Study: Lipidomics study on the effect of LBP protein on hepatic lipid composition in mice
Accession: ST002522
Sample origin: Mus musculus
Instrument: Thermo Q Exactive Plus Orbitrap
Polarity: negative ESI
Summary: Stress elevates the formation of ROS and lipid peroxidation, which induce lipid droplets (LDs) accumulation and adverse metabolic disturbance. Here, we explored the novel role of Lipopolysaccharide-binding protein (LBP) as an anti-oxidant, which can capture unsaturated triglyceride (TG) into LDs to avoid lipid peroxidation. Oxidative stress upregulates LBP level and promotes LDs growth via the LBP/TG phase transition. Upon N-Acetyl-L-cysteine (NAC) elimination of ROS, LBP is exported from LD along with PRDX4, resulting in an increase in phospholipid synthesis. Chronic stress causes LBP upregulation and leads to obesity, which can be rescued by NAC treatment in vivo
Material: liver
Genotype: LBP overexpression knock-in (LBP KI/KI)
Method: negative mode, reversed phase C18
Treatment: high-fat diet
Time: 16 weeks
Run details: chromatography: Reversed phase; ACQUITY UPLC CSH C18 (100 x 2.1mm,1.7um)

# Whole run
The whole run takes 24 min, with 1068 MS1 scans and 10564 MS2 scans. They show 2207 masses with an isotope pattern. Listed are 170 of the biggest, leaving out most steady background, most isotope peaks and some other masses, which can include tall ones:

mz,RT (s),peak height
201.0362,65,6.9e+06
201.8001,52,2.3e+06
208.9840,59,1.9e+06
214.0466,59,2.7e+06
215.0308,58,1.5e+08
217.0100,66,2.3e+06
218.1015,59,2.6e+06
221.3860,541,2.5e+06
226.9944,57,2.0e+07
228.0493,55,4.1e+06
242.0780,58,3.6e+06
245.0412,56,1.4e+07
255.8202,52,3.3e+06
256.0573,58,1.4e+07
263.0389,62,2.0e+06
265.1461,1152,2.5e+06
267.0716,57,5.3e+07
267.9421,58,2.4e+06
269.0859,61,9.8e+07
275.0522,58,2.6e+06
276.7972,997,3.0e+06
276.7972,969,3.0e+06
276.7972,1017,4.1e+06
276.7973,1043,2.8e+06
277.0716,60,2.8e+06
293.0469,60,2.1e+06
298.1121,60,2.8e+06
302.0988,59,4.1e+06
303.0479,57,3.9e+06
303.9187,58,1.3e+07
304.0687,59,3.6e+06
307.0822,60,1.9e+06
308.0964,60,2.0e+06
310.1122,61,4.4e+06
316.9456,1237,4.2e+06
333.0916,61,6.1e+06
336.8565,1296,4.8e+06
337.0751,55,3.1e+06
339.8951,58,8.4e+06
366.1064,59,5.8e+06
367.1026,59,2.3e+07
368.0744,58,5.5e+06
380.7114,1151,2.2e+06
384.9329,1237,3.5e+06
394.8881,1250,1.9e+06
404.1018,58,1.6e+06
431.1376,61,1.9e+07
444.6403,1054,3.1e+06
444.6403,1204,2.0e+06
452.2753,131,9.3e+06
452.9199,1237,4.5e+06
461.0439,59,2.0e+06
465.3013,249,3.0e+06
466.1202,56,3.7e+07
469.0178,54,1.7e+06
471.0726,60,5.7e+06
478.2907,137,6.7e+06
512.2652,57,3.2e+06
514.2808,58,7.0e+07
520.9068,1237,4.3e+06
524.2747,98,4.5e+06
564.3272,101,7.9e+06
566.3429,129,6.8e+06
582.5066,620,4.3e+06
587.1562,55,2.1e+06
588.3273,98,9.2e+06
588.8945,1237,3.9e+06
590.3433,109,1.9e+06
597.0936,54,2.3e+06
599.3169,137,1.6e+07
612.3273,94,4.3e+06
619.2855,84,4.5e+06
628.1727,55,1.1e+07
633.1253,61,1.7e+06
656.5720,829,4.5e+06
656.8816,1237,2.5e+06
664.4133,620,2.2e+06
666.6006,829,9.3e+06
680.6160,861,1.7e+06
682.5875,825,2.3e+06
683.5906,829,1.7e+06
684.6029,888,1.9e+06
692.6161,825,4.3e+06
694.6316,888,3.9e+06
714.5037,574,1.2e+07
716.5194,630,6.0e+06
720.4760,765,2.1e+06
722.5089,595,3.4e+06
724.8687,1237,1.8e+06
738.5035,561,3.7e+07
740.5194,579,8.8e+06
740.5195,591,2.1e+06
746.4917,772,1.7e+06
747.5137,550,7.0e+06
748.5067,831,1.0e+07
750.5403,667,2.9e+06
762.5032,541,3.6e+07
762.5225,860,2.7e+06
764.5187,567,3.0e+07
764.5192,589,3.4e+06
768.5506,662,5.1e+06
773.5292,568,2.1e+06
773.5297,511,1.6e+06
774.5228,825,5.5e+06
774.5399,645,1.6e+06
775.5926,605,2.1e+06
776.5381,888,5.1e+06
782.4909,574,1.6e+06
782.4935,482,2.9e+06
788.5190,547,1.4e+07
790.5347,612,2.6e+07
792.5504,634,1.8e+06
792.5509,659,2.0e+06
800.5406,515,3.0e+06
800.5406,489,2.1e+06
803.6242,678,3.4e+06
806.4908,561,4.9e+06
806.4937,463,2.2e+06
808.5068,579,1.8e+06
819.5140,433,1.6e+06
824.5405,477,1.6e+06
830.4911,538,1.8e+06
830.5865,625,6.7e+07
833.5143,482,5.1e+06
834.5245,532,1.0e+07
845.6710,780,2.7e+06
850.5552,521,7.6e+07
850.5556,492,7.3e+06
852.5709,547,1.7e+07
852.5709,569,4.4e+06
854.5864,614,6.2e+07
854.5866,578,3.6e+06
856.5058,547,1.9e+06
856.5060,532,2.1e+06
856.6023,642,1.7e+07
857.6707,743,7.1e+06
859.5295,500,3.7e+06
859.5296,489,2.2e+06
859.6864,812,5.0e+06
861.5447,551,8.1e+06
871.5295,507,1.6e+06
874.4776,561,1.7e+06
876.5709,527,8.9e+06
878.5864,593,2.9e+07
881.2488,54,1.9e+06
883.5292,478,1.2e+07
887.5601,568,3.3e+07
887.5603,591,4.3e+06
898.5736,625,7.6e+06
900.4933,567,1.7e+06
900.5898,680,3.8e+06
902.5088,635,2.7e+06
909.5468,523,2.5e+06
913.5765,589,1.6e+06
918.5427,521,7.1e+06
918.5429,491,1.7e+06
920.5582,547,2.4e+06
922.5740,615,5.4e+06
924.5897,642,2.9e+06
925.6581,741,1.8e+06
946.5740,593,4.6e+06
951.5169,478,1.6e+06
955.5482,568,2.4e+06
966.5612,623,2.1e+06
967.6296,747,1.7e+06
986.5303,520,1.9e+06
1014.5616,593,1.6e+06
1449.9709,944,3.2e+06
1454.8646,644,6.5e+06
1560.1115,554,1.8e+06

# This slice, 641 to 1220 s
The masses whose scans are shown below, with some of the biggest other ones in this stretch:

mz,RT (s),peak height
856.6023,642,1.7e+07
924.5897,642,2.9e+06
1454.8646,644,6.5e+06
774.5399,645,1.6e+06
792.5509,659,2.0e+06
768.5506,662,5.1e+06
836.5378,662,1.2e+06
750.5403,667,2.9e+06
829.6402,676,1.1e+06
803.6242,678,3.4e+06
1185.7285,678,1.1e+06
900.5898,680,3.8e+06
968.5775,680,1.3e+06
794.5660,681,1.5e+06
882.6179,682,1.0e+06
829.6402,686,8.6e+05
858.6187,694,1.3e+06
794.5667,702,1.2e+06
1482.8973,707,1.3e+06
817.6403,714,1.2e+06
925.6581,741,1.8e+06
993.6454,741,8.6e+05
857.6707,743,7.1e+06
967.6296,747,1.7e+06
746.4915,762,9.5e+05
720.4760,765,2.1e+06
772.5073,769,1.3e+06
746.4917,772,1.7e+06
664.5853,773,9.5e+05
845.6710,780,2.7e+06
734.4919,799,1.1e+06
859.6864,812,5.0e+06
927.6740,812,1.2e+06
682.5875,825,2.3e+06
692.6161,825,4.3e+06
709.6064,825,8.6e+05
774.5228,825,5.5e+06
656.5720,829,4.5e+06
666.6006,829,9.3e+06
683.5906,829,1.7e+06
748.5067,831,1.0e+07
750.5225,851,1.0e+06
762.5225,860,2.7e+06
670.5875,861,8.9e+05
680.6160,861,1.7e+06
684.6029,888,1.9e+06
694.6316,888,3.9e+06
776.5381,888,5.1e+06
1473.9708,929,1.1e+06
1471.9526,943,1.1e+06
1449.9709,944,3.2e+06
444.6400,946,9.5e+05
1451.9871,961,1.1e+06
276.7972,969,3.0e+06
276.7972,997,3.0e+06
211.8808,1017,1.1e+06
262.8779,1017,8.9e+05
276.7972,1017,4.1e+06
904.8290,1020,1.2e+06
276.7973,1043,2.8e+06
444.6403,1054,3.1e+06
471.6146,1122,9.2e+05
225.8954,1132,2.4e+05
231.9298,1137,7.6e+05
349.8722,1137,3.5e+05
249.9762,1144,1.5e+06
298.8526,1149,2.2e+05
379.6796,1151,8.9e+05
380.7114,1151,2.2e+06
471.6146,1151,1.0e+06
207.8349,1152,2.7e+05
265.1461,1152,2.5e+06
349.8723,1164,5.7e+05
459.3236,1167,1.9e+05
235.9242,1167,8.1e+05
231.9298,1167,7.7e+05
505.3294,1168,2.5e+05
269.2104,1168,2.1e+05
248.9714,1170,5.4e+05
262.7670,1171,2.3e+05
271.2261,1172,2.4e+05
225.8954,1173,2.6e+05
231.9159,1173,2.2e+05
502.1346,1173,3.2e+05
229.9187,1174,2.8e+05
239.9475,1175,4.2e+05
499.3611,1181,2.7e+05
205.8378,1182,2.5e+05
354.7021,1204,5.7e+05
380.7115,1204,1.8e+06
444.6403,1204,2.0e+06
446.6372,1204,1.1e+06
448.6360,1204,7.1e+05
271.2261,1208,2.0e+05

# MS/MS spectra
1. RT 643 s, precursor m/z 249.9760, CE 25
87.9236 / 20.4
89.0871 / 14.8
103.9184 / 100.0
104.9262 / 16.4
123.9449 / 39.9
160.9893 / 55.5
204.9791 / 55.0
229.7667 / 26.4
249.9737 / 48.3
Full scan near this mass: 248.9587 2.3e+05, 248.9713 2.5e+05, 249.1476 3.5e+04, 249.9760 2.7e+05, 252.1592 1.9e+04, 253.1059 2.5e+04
Likely inorganic or metal-containing ion.

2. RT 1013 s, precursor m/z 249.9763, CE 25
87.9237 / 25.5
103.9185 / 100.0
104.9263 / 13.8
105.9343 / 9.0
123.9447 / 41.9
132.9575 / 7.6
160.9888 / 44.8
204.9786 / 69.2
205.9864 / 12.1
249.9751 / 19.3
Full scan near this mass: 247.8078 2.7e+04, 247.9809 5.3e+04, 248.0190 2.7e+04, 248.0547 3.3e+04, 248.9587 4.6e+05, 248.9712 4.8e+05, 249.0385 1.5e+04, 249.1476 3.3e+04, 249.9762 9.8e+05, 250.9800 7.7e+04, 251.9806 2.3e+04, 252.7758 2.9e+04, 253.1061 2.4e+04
Likely inorganic or metal-containing ion.

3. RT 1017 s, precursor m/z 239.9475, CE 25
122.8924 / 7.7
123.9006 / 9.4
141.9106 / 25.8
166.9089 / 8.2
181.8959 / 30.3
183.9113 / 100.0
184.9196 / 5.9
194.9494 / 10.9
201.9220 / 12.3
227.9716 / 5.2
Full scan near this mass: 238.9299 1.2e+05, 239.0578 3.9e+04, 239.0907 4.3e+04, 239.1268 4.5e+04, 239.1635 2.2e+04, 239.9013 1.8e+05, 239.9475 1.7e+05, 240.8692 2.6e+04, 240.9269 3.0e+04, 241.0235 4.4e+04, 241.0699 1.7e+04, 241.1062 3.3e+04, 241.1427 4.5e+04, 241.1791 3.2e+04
Likely inorganic or metal-containing ion. The spectrum may be mixed.

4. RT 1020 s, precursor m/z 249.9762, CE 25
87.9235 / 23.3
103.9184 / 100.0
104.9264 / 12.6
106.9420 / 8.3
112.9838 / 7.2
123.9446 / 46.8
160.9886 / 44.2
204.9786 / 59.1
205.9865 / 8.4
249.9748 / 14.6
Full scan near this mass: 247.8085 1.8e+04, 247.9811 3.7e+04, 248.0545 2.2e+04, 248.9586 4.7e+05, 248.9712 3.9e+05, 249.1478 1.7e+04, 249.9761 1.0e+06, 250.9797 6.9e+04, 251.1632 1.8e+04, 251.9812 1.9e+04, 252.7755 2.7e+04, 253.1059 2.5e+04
Likely inorganic or metal-containing ion.

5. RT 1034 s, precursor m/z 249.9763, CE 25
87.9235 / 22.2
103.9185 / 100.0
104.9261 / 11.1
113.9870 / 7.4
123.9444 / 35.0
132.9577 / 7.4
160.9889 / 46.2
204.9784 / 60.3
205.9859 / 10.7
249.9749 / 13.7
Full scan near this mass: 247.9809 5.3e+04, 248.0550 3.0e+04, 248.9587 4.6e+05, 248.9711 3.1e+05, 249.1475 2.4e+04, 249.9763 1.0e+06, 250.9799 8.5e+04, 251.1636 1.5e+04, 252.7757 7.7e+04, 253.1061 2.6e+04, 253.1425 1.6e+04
Likely inorganic or metal-containing ion.

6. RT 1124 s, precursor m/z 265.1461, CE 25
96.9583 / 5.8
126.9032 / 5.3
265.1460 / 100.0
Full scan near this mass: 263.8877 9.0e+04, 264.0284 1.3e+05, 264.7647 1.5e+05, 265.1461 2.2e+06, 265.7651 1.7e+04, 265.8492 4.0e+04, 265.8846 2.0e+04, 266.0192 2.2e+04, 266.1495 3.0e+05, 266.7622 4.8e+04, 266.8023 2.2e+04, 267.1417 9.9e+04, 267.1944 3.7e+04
Likely inorganic or metal-containing ion.

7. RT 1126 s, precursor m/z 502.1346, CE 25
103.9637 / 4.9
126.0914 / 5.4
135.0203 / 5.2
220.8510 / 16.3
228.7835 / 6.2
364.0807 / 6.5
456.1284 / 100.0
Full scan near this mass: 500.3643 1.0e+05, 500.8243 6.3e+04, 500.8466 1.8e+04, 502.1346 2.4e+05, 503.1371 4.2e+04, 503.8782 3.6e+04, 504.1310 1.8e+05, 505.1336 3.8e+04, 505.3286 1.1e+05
Mass differences fit CH2O2 to 456.1284. No confident formula. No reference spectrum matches.

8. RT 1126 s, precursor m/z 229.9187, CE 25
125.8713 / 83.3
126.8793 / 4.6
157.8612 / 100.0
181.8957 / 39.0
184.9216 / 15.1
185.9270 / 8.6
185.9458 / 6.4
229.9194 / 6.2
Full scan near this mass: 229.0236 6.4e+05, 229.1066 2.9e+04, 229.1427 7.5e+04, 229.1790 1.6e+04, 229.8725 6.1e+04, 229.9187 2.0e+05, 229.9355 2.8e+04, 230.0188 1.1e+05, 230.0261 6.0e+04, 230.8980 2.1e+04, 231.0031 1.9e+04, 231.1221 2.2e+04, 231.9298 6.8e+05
Likely inorganic or metal-containing ion. The spectrum may be mixed.

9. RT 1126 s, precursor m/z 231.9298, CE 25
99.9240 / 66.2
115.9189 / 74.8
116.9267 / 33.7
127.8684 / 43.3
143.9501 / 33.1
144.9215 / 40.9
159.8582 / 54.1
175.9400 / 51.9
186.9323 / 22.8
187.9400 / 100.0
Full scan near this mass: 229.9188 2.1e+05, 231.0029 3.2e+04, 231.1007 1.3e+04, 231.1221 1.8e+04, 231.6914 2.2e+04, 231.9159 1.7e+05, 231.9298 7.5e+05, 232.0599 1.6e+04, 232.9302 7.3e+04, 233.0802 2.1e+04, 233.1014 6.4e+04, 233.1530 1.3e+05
Likely inorganic or metal-containing ion.

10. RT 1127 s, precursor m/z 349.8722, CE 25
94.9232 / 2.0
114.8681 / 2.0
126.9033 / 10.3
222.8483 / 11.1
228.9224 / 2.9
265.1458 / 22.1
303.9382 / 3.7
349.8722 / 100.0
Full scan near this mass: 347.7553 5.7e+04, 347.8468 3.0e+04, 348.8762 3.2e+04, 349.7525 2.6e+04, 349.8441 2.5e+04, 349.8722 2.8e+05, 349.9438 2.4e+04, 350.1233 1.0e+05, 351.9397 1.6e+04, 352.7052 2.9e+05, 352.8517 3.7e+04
Likely inorganic or metal-containing ion.

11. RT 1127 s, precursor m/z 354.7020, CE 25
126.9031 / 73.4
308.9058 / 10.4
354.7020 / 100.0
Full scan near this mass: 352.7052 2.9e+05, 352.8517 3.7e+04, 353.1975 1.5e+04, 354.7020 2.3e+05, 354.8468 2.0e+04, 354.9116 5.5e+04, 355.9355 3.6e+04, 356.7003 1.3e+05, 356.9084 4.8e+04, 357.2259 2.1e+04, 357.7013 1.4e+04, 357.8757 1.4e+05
Likely inorganic or metal-containing ion.

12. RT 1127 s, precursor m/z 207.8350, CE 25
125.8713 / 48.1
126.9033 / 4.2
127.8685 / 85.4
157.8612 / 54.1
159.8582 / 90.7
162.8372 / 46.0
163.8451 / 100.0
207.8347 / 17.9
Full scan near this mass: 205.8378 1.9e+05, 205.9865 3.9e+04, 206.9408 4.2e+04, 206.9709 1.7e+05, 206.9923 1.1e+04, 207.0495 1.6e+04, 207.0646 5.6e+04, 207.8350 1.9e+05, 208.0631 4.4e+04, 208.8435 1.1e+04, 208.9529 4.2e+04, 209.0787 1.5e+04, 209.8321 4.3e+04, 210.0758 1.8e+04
Likely inorganic or metal-containing ion.

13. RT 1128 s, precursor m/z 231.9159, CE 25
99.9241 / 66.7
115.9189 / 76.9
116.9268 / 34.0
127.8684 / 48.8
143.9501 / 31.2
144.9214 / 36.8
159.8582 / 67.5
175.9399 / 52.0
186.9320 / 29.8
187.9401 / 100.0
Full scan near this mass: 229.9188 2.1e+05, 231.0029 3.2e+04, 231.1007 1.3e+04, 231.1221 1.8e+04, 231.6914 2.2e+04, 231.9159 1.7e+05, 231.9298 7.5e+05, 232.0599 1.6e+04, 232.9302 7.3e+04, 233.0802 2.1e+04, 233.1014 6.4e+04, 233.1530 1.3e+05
Likely inorganic or metal-containing ion. The spectrum may be mixed.

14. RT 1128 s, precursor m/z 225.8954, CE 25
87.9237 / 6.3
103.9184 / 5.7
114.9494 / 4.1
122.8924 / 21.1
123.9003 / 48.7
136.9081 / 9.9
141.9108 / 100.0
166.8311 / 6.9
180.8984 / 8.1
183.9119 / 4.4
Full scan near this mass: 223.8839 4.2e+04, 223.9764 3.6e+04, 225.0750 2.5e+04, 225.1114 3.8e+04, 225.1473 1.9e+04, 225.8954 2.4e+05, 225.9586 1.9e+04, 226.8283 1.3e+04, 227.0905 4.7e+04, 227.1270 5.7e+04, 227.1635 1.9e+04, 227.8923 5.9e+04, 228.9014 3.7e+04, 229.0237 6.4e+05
Likely inorganic or metal-containing ion.

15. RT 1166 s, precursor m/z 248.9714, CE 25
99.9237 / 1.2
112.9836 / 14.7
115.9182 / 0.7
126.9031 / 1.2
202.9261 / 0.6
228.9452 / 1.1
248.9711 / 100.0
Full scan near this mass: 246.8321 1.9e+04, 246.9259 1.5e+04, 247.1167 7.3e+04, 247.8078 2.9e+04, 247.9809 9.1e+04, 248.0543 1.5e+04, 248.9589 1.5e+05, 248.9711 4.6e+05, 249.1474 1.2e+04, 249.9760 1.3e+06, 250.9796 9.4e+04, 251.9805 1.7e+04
Likely inorganic or metal-containing ion.

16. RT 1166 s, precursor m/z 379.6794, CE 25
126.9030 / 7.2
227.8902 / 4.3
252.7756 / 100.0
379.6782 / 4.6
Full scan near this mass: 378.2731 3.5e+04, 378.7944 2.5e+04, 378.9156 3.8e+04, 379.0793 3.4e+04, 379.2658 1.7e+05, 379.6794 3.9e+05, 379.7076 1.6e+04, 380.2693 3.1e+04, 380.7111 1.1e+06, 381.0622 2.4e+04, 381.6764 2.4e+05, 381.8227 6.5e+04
Likely inorganic or metal-containing ion.

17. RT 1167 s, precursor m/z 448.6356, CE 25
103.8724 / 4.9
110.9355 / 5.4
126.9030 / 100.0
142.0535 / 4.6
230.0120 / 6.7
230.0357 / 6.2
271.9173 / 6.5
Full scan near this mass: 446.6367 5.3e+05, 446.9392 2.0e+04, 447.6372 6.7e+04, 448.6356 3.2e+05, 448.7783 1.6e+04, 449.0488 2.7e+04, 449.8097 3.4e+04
Likely inorganic or metal-containing ion.

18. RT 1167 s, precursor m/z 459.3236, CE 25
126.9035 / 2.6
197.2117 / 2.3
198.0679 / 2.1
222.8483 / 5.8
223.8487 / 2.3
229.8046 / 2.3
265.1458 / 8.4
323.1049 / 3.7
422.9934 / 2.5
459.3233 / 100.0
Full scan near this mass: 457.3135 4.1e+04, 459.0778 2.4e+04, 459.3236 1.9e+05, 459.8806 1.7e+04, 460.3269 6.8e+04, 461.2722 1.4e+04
Best ion formula, uncertain: C32H43O2-. This ion alone may not settle the call.

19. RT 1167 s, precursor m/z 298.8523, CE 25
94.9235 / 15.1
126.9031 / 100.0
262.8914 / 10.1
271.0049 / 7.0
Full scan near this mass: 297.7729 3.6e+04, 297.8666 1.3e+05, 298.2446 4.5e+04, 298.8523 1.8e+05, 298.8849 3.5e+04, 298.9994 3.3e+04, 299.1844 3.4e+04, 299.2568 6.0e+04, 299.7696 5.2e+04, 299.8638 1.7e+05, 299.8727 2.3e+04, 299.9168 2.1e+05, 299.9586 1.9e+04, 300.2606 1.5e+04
Likely inorganic or metal-containing ion.

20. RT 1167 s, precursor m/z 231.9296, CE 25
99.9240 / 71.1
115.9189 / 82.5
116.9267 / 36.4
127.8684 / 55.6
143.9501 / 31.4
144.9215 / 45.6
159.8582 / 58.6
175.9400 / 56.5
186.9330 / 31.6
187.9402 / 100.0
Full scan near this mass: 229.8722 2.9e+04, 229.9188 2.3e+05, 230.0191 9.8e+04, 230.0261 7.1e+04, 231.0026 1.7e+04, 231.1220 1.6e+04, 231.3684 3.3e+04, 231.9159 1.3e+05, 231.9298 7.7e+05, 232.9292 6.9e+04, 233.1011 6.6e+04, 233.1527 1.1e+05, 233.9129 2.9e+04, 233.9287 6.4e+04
Likely inorganic or metal-containing ion.

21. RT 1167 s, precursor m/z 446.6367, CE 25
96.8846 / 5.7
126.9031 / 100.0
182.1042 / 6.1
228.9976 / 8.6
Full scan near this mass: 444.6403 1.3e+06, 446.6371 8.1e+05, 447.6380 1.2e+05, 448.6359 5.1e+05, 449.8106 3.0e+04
Likely inorganic or metal-containing ion.

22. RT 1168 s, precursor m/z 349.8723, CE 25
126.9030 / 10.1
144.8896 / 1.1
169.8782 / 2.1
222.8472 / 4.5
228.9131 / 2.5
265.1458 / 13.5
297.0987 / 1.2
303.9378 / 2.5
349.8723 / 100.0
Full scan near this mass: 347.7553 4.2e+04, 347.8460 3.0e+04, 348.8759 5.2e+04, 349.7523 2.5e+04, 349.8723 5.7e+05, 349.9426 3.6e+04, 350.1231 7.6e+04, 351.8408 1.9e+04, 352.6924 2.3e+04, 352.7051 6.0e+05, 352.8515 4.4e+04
Likely inorganic or metal-containing ion.

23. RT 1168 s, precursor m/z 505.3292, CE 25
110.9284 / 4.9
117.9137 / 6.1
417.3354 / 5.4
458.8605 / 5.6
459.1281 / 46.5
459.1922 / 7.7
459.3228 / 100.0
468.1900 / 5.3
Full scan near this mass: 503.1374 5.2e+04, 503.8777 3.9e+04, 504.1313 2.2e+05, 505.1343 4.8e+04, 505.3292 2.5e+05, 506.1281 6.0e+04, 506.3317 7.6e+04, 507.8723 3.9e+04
Mass differences fit CH2O2 to 459.3228. Best ion formula, uncertain: C33H45O4-.

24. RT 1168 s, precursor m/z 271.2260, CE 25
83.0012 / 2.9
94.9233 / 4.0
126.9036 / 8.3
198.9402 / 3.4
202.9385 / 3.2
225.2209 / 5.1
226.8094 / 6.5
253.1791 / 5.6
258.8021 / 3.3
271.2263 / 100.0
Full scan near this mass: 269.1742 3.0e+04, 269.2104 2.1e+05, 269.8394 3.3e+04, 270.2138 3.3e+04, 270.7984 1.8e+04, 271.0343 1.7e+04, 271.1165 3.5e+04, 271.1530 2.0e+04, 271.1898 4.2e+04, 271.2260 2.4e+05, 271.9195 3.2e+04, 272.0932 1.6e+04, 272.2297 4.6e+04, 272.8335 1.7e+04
Mass differences fit CH2O2 to 225.2209. Best ion formula, uncertain: C16H31O3-. This scan alone may not settle the call.

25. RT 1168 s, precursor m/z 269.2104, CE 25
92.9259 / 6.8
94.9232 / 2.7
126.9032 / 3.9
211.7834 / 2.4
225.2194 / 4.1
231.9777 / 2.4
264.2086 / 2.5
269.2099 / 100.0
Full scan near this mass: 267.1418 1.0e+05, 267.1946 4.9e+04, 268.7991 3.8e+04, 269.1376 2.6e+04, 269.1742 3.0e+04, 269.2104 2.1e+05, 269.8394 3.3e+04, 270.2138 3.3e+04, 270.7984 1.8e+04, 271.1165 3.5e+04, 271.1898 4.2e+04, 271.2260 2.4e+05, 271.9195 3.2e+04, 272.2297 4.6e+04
Mass differences fit CO2 to 225.2194. Best ion formula, uncertain: C16H29O3-. This scan alone may not settle the call.

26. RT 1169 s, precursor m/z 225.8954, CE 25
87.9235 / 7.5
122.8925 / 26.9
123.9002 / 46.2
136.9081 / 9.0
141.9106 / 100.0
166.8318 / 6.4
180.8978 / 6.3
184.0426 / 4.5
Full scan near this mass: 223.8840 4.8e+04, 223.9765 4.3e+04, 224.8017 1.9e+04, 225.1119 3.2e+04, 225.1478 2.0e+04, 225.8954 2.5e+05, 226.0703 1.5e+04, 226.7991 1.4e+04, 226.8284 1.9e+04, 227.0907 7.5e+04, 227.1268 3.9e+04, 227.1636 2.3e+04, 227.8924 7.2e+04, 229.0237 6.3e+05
Likely inorganic or metal-containing ion.

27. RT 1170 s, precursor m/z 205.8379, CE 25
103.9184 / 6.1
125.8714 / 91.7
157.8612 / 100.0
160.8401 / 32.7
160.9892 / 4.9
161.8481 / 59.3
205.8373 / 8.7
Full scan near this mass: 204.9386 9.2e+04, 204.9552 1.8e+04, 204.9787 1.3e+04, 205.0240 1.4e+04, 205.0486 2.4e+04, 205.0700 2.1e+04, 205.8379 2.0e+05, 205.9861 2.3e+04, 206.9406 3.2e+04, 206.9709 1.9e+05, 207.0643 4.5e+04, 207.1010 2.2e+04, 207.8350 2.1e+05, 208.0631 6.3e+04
Likely inorganic or metal-containing ion.

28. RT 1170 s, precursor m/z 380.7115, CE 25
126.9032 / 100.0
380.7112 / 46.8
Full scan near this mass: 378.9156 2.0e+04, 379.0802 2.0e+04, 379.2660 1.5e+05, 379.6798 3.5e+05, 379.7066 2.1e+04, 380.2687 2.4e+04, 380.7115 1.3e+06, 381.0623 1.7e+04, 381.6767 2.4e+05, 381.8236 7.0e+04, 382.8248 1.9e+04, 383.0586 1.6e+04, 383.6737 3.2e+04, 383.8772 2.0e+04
Likely inorganic or metal-containing ion.

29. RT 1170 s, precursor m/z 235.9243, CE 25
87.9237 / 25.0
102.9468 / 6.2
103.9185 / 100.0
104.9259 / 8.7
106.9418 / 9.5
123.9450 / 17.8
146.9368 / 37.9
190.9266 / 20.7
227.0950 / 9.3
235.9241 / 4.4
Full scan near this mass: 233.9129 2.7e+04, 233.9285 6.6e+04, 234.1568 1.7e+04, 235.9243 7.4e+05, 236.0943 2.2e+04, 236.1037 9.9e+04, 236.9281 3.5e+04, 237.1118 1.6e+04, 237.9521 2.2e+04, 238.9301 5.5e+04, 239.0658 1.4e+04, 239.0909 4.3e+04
Likely inorganic or metal-containing ion.

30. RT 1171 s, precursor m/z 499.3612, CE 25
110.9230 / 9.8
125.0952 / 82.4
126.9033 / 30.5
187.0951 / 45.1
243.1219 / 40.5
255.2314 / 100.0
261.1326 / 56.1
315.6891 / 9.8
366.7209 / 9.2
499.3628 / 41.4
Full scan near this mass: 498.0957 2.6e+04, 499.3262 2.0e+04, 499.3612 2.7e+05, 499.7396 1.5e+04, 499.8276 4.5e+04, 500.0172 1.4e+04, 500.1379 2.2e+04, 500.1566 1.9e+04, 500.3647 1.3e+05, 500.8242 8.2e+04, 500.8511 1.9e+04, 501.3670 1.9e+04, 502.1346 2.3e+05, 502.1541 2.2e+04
Ion formula C28H51O7-; adduct and structure open. This scan alone may not settle the call.

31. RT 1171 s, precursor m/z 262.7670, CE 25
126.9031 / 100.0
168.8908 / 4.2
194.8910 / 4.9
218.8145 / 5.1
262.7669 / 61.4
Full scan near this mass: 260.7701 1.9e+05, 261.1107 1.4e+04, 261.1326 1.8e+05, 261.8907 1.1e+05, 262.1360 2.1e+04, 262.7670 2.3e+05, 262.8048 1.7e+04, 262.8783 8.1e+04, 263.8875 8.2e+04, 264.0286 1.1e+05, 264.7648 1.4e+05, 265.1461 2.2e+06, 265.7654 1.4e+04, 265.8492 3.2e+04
Likely inorganic or metal-containing ion.

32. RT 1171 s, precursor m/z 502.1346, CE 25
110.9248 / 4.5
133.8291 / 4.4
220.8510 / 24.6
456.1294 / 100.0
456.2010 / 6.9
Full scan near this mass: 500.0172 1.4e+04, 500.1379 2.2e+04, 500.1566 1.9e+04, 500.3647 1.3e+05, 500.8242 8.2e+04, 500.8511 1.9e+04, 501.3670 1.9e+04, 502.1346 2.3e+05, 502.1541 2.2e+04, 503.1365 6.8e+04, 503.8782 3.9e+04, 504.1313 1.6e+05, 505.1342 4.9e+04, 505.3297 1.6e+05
Mass differences fit CH2O2 to 456.1294. Candidate ion formulas, none certain: C21H28NO11S-, score 0.14. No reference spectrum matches.

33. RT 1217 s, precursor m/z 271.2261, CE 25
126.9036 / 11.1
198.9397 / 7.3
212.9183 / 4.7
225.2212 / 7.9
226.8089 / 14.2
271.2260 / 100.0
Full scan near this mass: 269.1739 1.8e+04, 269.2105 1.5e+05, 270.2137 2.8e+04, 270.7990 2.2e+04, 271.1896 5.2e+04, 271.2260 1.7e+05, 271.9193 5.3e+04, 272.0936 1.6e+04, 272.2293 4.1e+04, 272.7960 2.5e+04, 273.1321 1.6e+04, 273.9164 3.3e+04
Mass differences fit CH2O2 to 225.2212. Best ion formula, uncertain: C16H31O3-. This scan alone may not settle the call.

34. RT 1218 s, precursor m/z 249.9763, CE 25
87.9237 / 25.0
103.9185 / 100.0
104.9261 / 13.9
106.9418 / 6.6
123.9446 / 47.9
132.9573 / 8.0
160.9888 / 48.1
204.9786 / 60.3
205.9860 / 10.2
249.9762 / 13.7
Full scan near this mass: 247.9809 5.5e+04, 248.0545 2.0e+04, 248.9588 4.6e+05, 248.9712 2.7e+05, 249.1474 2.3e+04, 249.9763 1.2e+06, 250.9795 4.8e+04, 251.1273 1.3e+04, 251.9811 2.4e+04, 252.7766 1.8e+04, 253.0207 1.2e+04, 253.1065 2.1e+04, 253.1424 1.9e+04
Likely inorganic or metal-containing ion.

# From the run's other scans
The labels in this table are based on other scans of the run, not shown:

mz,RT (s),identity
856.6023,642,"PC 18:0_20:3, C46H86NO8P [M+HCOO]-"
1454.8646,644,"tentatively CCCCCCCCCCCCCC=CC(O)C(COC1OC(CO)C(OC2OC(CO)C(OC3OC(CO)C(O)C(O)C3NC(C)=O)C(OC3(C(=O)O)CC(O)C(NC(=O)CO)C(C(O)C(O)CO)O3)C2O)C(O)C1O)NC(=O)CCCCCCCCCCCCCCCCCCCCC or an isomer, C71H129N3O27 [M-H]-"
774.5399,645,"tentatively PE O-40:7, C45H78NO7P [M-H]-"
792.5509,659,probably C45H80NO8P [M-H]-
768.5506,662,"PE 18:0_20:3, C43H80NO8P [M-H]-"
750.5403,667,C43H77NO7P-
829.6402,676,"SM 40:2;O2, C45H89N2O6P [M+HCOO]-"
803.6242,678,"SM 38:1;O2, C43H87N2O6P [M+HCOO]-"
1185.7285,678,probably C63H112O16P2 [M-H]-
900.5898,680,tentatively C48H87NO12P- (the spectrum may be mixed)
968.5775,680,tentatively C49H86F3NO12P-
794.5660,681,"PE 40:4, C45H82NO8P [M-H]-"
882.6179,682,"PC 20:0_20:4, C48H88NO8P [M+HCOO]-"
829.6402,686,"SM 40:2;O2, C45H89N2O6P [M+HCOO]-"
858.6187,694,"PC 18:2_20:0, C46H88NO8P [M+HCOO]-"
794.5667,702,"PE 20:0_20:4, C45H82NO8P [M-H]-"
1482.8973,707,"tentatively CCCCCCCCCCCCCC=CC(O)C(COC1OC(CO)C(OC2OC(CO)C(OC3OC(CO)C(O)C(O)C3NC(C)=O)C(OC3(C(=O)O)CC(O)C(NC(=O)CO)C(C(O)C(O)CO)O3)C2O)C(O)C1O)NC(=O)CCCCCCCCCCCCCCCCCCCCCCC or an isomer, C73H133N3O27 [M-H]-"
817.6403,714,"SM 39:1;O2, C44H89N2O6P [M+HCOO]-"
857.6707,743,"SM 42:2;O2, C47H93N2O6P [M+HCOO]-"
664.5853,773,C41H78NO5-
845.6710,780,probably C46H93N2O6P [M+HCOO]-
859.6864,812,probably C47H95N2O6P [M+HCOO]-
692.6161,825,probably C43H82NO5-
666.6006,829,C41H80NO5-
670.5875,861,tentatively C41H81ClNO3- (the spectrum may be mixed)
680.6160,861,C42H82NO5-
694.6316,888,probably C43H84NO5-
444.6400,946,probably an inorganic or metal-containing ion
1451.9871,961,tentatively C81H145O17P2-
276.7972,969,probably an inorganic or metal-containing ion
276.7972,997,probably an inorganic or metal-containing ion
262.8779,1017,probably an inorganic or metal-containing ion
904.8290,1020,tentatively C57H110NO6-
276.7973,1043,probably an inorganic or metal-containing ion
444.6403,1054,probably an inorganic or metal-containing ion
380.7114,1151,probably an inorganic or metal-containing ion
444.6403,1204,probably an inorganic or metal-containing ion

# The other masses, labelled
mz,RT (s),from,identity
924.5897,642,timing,probably [M+HCOO+HCOONa]- of the molecule that gives 856.6023 (PC 18:0_20:3)
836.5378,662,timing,probably [M-H+HCOONa]- of the molecule that gives 768.5506 (PE 18:0_20:3)
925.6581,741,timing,probably [M+HCOO+HCOONa]- of the molecule that gives 857.6707 (SM 42:2;O2)
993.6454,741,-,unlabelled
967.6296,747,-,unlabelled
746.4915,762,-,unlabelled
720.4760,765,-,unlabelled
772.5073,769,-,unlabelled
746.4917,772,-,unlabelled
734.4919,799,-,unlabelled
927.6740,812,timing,probably [M+HCOO+HCOONa]- of the molecule that gives 859.6864 (C47H95N2O6P)
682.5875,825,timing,probably [M+Cl]- of the molecule that gives 692.6161 (C42H81NO3)
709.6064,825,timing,probably [M+NO3]- of the molecule that gives 692.6161 (C42H81NO3)
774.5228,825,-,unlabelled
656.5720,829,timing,probably [M+Cl]- of the molecule that gives 666.6006 (C40H79NO3)
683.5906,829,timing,probably [M+NO3]- of the molecule that gives 666.6006 (C40H79NO3)
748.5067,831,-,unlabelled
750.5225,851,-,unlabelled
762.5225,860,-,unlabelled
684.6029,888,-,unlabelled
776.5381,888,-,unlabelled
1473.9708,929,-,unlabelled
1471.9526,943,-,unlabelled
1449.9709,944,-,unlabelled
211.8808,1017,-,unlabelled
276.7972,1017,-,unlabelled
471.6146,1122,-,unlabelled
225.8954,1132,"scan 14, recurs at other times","probably an inorganic or metal-containing ion (perhaps background, or a peak's tail)"
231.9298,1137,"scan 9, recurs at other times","probably an inorganic or metal-containing ion (perhaps background, or a peak's tail)"
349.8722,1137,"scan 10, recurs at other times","probably an inorganic or metal-containing ion (perhaps background, or a peak's tail)"
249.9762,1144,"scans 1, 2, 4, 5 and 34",probably an inorganic or metal-containing ion
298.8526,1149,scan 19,probably an inorganic or metal-containing ion
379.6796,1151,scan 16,probably an inorganic or metal-containing ion
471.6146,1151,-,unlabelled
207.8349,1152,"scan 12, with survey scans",probably an isotope peak of 205.8378
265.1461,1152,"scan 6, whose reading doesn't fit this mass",unlabelled
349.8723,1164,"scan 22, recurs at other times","probably an inorganic or metal-containing ion (perhaps background, or a peak's tail)"
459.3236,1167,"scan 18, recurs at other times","tentatively C32H43O2- (perhaps background, or a peak's tail)"
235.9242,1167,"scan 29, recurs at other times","probably an inorganic or metal-containing ion (perhaps background, or a peak's tail)"
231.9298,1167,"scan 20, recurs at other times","probably an inorganic or metal-containing ion (perhaps background, or a peak's tail)"
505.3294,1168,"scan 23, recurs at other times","tentatively C33H45O4- (perhaps background, or a peak's tail)"
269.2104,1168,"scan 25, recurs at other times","tentatively C16H29O3- (perhaps background, or a peak's tail)"
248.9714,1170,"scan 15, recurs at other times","probably an inorganic or metal-containing ion (perhaps background, or a peak's tail)"
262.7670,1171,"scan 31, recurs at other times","probably an inorganic or metal-containing ion (perhaps background, or a peak's tail)"
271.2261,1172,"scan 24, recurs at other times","tentatively C16H31O3- (perhaps background, or a peak's tail)"
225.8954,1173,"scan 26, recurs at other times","probably an inorganic or metal-containing ion (perhaps background, or a peak's tail)"
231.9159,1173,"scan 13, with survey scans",probably an isotope peak of 229.9187
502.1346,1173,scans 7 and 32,unlabelled
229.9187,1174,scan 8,probably an inorganic or metal-containing ion
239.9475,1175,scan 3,probably an inorganic or metal-containing ion
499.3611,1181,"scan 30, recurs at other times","probably C28H51O7- (perhaps background, or a peak's tail)"
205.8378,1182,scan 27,probably an inorganic or metal-containing ion
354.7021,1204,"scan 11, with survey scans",probably an isotope peak of 352.7051
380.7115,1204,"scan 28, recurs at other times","probably an inorganic or metal-containing ion (perhaps background, or a peak's tail)"
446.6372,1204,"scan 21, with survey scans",probably an isotope peak of 444.6403
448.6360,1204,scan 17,probably an inorganic or metal-containing ion
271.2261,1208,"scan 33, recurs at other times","tentatively C16H31O3- (perhaps background, or a peak's tail)"

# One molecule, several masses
- At 642 s, 2 masses probably come from one molecule, PC 18:0_20:3 (C46H86NO8P): 856.6023 [M+HCOO]- and 924.5897 [M+HCOO+HCOONa]-.
- At 662 s, 2 masses probably come from one molecule, PE 18:0_20:3 (C43H80NO8P): 768.5506 [M-H]- and 836.5378 [M-H+HCOONa]-.
- At 743 s, 2 masses probably come from one molecule, SM 42:2;O2 (C47H93N2O6P): 857.6707 [M+HCOO]- and 925.6581 [M+HCOO+HCOONa]-.
- At 812 s, 2 masses probably come from one molecule, C47H95N2O6P: 859.6864 [M+HCOO]- and 927.6740 [M+HCOO+HCOONa]-.
- At 825 s, 3 masses probably come from one molecule, C42H81NO3: 692.6161 [M+HCOO]-, 682.5875 [M+Cl]- and 709.6064 [M+NO3]-.
- At 829 s, 3 masses probably come from one molecule, C40H79NO3: 666.6006 [M+HCOO]-, 656.5720 [M+Cl]- and 683.5906 [M+NO3]-.